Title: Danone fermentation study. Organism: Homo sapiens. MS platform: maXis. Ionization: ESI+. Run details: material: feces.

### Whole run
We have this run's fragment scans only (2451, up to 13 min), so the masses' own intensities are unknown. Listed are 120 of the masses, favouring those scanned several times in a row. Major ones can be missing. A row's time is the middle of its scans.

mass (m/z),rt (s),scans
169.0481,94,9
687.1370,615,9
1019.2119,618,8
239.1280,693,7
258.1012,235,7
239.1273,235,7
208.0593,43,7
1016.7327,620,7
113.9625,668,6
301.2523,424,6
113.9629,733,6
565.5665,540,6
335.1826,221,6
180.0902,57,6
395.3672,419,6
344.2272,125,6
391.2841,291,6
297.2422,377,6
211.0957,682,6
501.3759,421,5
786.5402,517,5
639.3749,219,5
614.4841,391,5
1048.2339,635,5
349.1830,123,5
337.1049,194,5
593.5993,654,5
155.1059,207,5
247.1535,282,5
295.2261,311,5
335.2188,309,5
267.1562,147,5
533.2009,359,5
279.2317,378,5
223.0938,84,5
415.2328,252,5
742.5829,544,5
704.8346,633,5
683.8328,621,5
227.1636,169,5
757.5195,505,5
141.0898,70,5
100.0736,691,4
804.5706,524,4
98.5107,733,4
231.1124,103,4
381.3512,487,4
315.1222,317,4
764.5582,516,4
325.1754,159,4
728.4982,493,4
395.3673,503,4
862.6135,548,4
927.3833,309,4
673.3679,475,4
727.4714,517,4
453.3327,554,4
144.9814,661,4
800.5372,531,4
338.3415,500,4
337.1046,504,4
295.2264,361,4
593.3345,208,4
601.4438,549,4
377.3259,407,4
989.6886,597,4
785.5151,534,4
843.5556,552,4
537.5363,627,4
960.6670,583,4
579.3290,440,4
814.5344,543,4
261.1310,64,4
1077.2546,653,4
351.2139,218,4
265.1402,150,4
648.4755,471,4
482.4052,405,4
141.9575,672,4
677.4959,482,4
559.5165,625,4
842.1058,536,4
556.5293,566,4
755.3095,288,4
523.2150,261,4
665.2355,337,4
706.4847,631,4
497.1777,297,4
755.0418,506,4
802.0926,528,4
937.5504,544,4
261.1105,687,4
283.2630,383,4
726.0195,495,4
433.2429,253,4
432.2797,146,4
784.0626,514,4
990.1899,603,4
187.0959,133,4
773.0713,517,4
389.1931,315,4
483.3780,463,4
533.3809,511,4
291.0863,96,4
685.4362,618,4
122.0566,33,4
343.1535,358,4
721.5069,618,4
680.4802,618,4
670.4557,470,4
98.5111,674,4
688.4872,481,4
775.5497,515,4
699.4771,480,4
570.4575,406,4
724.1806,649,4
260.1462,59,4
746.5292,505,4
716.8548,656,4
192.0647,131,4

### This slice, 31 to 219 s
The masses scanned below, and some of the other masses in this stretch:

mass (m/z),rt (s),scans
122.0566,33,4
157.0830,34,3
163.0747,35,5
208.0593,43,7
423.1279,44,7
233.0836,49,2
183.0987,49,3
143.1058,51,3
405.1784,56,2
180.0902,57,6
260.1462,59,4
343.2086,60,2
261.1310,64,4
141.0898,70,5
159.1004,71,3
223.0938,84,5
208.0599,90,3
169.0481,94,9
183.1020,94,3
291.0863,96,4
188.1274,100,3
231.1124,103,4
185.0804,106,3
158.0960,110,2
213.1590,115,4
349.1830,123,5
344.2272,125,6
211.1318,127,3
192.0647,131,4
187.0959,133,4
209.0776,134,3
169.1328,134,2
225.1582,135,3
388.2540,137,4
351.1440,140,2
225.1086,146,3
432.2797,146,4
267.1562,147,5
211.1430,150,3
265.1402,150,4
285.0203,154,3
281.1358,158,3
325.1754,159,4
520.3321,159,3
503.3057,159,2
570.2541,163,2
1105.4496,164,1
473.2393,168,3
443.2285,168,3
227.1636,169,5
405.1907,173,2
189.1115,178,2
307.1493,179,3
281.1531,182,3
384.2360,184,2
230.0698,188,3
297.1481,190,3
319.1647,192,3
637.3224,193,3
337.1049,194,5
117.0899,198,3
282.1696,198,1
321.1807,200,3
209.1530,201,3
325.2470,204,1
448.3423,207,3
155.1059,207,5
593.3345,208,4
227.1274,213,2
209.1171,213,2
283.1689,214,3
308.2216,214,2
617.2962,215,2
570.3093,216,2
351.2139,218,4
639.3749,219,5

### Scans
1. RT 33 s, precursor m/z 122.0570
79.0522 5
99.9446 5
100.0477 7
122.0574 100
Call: Best ion formula, uncertain: C5H9NNaO+. This ion alone may not settle the call.

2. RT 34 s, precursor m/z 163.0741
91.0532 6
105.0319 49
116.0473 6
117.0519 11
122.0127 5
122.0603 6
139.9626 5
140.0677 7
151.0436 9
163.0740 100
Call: Best ion formula, uncertain: C10H11O2+. A better scan would help confirm this. Estimated probability 0.88.
Annotated peaks:
  163.0740 = precursor
  105.0319 = C7H5O+ (loss of C3H6O)
  91.0532 = C7H7+ (loss of C3H4O2)

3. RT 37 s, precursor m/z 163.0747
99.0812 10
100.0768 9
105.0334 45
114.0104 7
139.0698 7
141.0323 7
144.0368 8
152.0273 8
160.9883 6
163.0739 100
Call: Best ion formula, uncertain: C10H11O2+.

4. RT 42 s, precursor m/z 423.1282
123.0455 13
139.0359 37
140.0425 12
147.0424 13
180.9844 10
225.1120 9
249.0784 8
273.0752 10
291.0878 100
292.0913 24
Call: Ion formula C20H23O10+; adduct and structure open.

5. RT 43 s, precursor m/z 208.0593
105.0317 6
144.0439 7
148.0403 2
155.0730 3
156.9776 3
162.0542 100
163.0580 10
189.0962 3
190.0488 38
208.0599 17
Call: Ion C10H10NO4+, likely [M+H]+ of C10H9NO4; structure open. A better scan would help confirm this. Estimated probability 0.91.
Annotated peaks:
  208.0599 = precursor
  190.0488 = C10H8NO3+ (loss of H2O)
  162.0542 = C9H8NO2+ (loss of CH2O2)
  144.0439 = C9H6NO+ (loss of CH2O2 + H2O)

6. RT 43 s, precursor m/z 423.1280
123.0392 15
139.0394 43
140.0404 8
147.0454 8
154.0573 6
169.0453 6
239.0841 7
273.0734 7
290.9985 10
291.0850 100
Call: Tentatively Oc1ccc(C2Oc3cc(OC4OCC(O)C(O)C4O)cc(O)c3CC2O)cc1O or a related isomer (C20H22O10, [M+H]+). Estimated probability 0.58. Likely class: Flavonoids.
Possible structures for C20H22O10 [M+H]+ (probability):
  Oc1ccc(C2Oc3cc(OC4OCC(O)C(O)C4O)cc(O)c3CC2O)cc1O 14%
  OCC1OC(Oc2cc(O)c3c(c2)OC(c2ccc(O)c(O)c2)C(O)C3)C(O)C1O 8%
  Oc1cc(O)c2c(c1)OC(c1ccc(O)c(O)c1)C(OC1OCC(O)C(O)C1O)C2 6%
  OCC1OC(OC2Cc3c(O)cc(O)cc3OC2c2ccc(O)c(O)c2)C(O)C1O 4%
  none of these 68%
Annotated peaks:
  291.0850 = C15H15O6+ (loss of C5H8O4)
  273.0734 = C15H13O5+ (loss of C5H10O5)
  239.0841 = C19H11+

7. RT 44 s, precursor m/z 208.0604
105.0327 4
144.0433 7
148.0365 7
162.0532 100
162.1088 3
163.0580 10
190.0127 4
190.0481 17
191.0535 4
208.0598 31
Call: Ion C10H10NO4+, likely [M+H]+ of C10H9NO4; structure open. A better scan would help confirm this. Estimated probability 0.92.
Annotated peaks:
  208.0598 = precursor
  190.0481 = C10H8NO3+ (loss of H2O)
  162.0532 = C9H8NO2+ (loss of CH2O2)
  144.0433 = C9H6NO+ (loss of CH2O2 + H2O)

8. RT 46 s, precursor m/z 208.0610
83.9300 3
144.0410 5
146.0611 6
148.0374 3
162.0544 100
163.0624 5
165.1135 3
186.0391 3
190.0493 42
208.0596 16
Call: Ion C10H10NO4+, likely [M+H]+ of C10H9NO4; structure open. A better scan would help confirm this. Estimated probability 0.79.
Annotated peaks:
  208.0596 = precursor
  190.0493 = C10H8NO3+ (loss of H2O)
  162.0544 = C9H8NO2+ (loss of CH2O2)

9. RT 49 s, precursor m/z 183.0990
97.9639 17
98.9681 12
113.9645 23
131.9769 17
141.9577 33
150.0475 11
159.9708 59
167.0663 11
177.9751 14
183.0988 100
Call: Reads as inorganic or metal-containing ion. A better scan would help confirm this. Estimated probability 0.62.

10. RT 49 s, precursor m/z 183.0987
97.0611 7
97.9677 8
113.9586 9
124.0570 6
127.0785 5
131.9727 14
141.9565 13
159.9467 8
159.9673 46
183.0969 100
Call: Reads as inorganic or metal-containing ion. A better scan would help confirm this. Estimated probability 0.78.

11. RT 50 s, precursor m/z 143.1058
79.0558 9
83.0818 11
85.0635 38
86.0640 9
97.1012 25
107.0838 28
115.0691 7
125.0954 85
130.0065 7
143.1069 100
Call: Ion C8H15O2+, likely [M+H]+ of C8H14O2; structure open. A better scan would help confirm this. Estimated probability 0.70.
Annotated peaks:
  143.1069 = precursor
  125.0954 = C8H13O+ (loss of H2O)
  107.0838 = C8H11+ (loss of 2 H2O)
  97.1012 = C7H13+ (loss of CH2O2)
  85.0635 = C5H9O+ (loss of C3H6O)

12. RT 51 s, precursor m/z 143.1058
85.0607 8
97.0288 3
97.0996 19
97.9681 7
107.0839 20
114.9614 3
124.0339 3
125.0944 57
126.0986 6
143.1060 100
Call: Ion formula C8H15O2+; adduct and structure open. A better scan would help confirm this. Estimated probability 0.96.
Annotated peaks:
  143.1060 = precursor
  125.0944 = C8H13O+ (loss of H2O)
  107.0839 = C8H11+ (loss of 2 H2O)
  97.0996 = C7H13+ (loss of CH2O2)

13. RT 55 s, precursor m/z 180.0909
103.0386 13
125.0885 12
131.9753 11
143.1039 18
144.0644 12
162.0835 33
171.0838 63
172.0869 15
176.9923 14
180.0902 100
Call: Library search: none. Formula: undetermined.

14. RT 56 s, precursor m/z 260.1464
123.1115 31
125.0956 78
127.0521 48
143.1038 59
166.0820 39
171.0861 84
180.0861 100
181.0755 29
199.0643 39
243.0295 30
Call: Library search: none. Formula: undetermined. Low-mass fragments fit 171.0861 C6H11N4O2+.

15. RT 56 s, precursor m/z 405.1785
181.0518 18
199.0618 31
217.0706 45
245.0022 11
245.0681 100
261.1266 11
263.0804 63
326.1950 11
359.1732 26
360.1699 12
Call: Best ion formula, uncertain: C24H25N2O4+. A better scan would help confirm this. Estimated probability 0.69.
Annotated peaks:
  359.1732 = C23H23N2O2+ (loss of CH2O2)
  263.0804 = C16H11N2O2+ (loss of C8H14O2)
  261.1266 = C19H17O+ (loss of C5H8N2O3)
  245.0681 = C16H9N2O+ (loss of C8H16O3)
  217.0706 = C12H11NO3+•
  199.0618 = C12H9NO2+•
  181.0518 = C12H7NO+•

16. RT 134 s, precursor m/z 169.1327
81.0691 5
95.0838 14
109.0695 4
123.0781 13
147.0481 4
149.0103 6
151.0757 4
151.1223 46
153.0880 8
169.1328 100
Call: Ion C9H17N2O+, likely [M+H]+ of C9H16N2O; structure open. A better scan would help confirm this. Estimated probability 0.74.
Annotated peaks:
  169.1328 = precursor
  151.1223 = C9H15N2+ (loss of H2O)
  81.0691 = C6H9+ (loss of C3H8N2O)

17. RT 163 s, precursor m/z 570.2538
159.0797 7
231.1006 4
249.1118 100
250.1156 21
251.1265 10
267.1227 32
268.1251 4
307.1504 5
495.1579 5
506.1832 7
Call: Ion formula C27H40NO12+; adduct and structure open. Estimated probability 1.00. Likely class: Lignan glycosides.
Annotated peaks:
  307.1504 = C17H23O5+
  267.1227 = C17H17NO2+•
  251.1265 = C14H19O4+
  249.1118 = C17H15NO+•
  231.1006 = C14H15O3+
  159.0797 = C11H11O+

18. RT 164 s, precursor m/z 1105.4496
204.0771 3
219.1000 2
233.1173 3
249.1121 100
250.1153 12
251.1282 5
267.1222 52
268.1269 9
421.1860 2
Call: Ion formula C54H73O24+; adduct and structure open. This ion alone may not settle the call.

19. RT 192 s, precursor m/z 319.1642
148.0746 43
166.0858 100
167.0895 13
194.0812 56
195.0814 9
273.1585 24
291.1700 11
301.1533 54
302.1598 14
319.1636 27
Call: Ion C17H23N2O4+, likely [M+H]+ of C17H22N2O4; structure open. Estimated probability 0.94.
Annotated peaks:
  319.1636 = precursor
  302.1598 = C17H22N2O3+•
  301.1533 = C17H21N2O3+ (loss of H2O)
  273.1585 = C16H21N2O2+ (loss of CH2O2)
  166.0858 = C9H12NO2+ (loss of C8H11NO2)
  148.0746 = C9H10NO+ (loss of C8H13NO3)

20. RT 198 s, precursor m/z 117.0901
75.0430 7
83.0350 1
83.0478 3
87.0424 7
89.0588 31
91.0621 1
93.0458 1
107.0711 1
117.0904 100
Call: Ion C6H13O2+, likely [M+H]+ of C6H12O2; structure open. Estimated probability 0.99.
Possible structures for C6H12O2 [M+H]+ (probability):
  hexanoate, CCCCCC(=O)O 37%
  4-Methylvaleric acid, CC(C)CCC(=O)O 7%
  2-Methylvaleric Acid, CCCC(C)C(=O)O 4%
  2,2-dimethylbutyric acid, CCC(C)(C)C(=O)O 3%
  2-ethylbutyric acid, CCC(CC)C(=O)O 3%
  none of these 46%
Annotated peaks:
  117.0904 = precursor
  89.0588 = C4H9O2+ (loss of C2H4)
  83.0478 = C5H7O+
  75.0430 = C3H7O2+ (loss of C3H6)

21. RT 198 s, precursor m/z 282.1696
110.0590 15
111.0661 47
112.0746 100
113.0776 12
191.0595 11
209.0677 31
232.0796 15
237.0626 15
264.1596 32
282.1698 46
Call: Ion C15H24NO4+, likely [M+H]+ of C15H23NO4; structure open. Estimated probability 0.90.
Annotated peaks:
  282.1698 = precursor
  112.0746 = C6H10NO+ (loss of C9H14O3)
  110.0590 = C6H8NO+ (loss of C9H16O3)

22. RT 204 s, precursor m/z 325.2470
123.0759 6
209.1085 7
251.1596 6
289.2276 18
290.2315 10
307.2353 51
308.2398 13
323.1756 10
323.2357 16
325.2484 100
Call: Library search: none. Formula: undetermined. Mass differences fit H2O to 307.2353.

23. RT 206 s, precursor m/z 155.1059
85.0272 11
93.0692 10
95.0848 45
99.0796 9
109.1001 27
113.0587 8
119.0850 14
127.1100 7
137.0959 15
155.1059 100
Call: Ion formula C9H15O2+; adduct and structure open. Estimated probability 1.00.
Annotated peaks:
  155.1059 = precursor
  137.0959 = C9H13O+ (loss of H2O)
  127.1100 = C8H15O+ (loss of CO)
  119.0850 = C9H11+ (loss of 2 H2O)
  113.0587 = C6H9O2+ (loss of C3H6)
  109.1001 = C8H13+ (loss of CH2O2)
  99.0796 = C6H11O+ (loss of C3H4O)
  95.0848 = C7H11+ (loss of C2H4O2)
  93.0692 = C7H9+ (loss of C2H6O2)
  85.0272 = C4H5O2+ (loss of C5H10)

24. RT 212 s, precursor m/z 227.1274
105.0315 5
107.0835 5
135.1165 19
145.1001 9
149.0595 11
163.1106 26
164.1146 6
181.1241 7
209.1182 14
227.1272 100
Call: Ion C12H19O4+, likely [M+H]+ of C12H18O4; structure open. A better scan would help confirm this. Estimated probability 0.85.
Annotated peaks:
  227.1272 = precursor
  163.1106 = C11H15O+ (loss of CH2O2 + H2O)
  149.0595 = C9H9O2+
  145.1001 = C11H13+
  135.1165 = C10H15+ (loss of C2H4O4)

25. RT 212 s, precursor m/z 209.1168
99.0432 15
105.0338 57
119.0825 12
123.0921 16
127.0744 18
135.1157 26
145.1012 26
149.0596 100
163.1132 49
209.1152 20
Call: Appears at about the same time as scan 24, and together they fit one molecule, C12H18O4, as [M+H]+ there and [M+H-H2O]+ here. The ion is then C12H17O3+.

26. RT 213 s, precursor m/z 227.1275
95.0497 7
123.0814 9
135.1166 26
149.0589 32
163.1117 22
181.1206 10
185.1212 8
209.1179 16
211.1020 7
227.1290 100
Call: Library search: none. Formula: undetermined. Mass differences fit CH2O2 to 181.1206, CH2O2 + H2O to 163.1117. Low-mass fragments fit 135.1166 C10H15+.

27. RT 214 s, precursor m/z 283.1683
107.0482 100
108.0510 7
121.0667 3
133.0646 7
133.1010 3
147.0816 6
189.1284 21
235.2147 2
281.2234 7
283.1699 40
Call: Ion formula C19H23O2+; adduct and structure open. Estimated probability 0.97.
Possible structures for C19H24O3 [M+H-H2O]+ (probability):
  Centrolobol, Oc1ccc(CCCCC(O)CCc2ccc(O)cc2)cc1 12%
  none of these 88%
Annotated peaks:
  283.1699 = precursor
  133.0646 = C9H9O+ (loss of C10H14O)
  107.0482 = C7H7O+ (loss of C12H16O)

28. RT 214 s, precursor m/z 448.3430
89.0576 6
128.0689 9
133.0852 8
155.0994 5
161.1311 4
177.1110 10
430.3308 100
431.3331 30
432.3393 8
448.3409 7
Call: Ion formula C27H46NO4+; adduct and structure open. A better scan would help confirm this.

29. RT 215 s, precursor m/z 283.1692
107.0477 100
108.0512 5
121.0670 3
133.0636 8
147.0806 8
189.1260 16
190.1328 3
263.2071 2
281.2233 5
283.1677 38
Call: Ion C19H23O2+, likely [M+H]+ of C19H22O2; structure open. A better scan would help confirm this. Estimated probability 0.73.
Annotated peaks:
  283.1677 = precursor
  189.1260 = C13H17O+ (loss of C6H6O)
  133.0636 = C9H9O+ (loss of C10H14O)
  107.0477 = C7H7O+ (loss of C12H16O)

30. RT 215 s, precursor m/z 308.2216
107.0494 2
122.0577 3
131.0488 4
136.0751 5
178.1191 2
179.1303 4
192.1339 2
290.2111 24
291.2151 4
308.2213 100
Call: Ion formula C18H30NO3+; adduct and structure open. A better scan would help confirm this.

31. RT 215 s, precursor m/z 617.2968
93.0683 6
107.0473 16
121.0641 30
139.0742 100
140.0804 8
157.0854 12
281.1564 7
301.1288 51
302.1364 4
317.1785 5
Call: Best ion formula, uncertain: C33H45O11+. A better scan would help confirm this. Estimated probability 0.81.
Annotated peaks:
  281.1564 = C12H25O7+
  157.0854 = C8H13O3+
  139.0742 = C8H11O2+
  121.0641 = C8H9O+
  93.0683 = C7H9+

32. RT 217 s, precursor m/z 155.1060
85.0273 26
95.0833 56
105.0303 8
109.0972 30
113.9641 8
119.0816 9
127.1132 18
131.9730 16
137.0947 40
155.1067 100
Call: Ion formula C9H15O2+; adduct and structure open. A better scan would help confirm this.

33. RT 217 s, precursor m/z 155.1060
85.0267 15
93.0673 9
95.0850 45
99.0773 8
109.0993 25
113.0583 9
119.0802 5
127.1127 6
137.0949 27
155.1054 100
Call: Ion C9H15O2+, likely [M+H]+ of C9H14O2; structure open. A better scan would help confirm this. Estimated probability 0.92.
Possible structures for C9H14O2 [M+H]+ (probability):
  Octahydrocoumarin, trans-(-)-, O=C1CCC2CCCCC2O1 30%
  5-pent-1-enyloxolan-2-one, CCCC=CC1CCC(=O)O1 16%
  5-(3-methylbut-1-enyl)oxolan-2-one, CC(C)C=CC1CCC(=O)O1 4%
  5-(2,2-dimethylcyclopropyl)oxolan-2-one, CC1(C)CC1C1CCC(=O)O1 3%
  none of these 47%
Annotated peaks:
  155.1054 = precursor
  137.0949 = C9H13O+ (loss of H2O)
  113.0583 = C6H9O2+ (loss of C3H6)
  95.0850 = C7H11+ (loss of C2H4O2)

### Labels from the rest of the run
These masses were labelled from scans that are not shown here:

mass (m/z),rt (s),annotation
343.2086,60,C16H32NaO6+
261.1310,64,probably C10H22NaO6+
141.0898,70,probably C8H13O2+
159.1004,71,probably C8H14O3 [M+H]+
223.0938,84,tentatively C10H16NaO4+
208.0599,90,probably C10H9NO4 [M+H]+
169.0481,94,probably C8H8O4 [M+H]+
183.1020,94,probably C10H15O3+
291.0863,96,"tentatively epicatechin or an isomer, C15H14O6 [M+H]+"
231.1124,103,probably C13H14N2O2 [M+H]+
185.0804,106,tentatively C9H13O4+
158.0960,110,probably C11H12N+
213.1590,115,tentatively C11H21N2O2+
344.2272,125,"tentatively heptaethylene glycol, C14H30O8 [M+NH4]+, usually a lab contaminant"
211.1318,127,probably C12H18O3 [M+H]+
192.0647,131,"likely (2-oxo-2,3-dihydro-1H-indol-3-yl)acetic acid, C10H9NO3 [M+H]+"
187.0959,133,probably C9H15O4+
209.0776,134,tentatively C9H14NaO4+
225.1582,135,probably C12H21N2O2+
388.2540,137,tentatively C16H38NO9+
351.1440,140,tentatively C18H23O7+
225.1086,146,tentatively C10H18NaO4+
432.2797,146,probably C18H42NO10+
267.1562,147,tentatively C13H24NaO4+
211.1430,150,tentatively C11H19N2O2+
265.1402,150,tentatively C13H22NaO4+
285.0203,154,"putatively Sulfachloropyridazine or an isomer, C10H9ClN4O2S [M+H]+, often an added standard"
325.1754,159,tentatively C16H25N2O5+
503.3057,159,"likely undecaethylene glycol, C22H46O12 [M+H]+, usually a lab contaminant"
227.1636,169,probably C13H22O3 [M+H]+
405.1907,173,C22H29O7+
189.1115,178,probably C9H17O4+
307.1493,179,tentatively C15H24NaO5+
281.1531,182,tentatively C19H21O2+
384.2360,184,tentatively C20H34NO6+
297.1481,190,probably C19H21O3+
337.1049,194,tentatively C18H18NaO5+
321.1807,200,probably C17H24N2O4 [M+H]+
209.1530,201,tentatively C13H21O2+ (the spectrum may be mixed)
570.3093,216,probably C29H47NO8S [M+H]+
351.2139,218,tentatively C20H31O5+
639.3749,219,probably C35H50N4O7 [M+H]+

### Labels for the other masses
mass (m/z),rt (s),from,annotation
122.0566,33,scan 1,tentatively C5H9NNaO+
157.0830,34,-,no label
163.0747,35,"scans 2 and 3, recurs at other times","tentatively C10H11O2+ (perhaps background, or a peak's tail)"
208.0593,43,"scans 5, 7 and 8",probably C10H9NO4 [M+H]+
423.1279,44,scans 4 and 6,"tentatively Oc1ccc(C2Oc3cc(OC4OCC(O)C(O)C4O)cc(O)c3CC2O)cc1O or an isomer, C20H22O10 [M+H]+"
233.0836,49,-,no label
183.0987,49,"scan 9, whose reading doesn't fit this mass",no label
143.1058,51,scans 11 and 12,probably C8H14O2 [M+H]+
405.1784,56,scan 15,tentatively C24H25N2O4+
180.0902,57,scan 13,no label
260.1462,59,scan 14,no label
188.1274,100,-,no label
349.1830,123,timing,"probably [M+Na]+ of the molecule that gives 344.2272 (tentatively heptaethylene glycol), usually a lab contaminant"
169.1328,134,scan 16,probably C9H16N2O [M+H]+
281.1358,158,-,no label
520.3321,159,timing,"probably [M+NH4]+ of the molecule that gives 503.3057 (likely undecaethylene glycol), usually a lab contaminant"
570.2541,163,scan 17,C27H40NO12+
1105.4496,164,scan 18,probably C54H73O24+
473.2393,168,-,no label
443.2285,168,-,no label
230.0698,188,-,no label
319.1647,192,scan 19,probably C17H22N2O4 [M+H]+
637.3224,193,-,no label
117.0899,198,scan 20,probably C6H12O2 [M+H]+
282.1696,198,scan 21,probably C15H23NO4 [M+H]+
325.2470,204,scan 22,no label
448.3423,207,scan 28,probably C27H46NO4+
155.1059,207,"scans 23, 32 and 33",probably C9H14O2 [M+H]+
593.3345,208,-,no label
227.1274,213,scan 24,probably C12H18O4 [M+H]+
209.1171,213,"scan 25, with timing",probably [M+H-H2O]+ of the molecule that gives 227.1274 (C12H18O4)
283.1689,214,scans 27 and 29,probably C19H22O2 [M+H]+
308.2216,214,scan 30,probably C18H30NO3+
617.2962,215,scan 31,tentatively C33H45O11+

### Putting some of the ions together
- At 125 s, 2 masses probably come from one molecule, tentatively heptaethylene glycol (C14H30O8), usually a lab contaminant: 344.2272 [M+NH4]+ and 349.1830 [M+Na]+.
- At 159 s, 2 masses probably come from one molecule, likely undecaethylene glycol (C22H46O12), usually a lab contaminant: 503.3057 [M+H]+ and 520.3321 [M+NH4]+.
- At 213 s, 2 masses probably come from one molecule, C12H18O4: 227.1274 [M+H]+ and 209.1171 [M+H-H2O]+.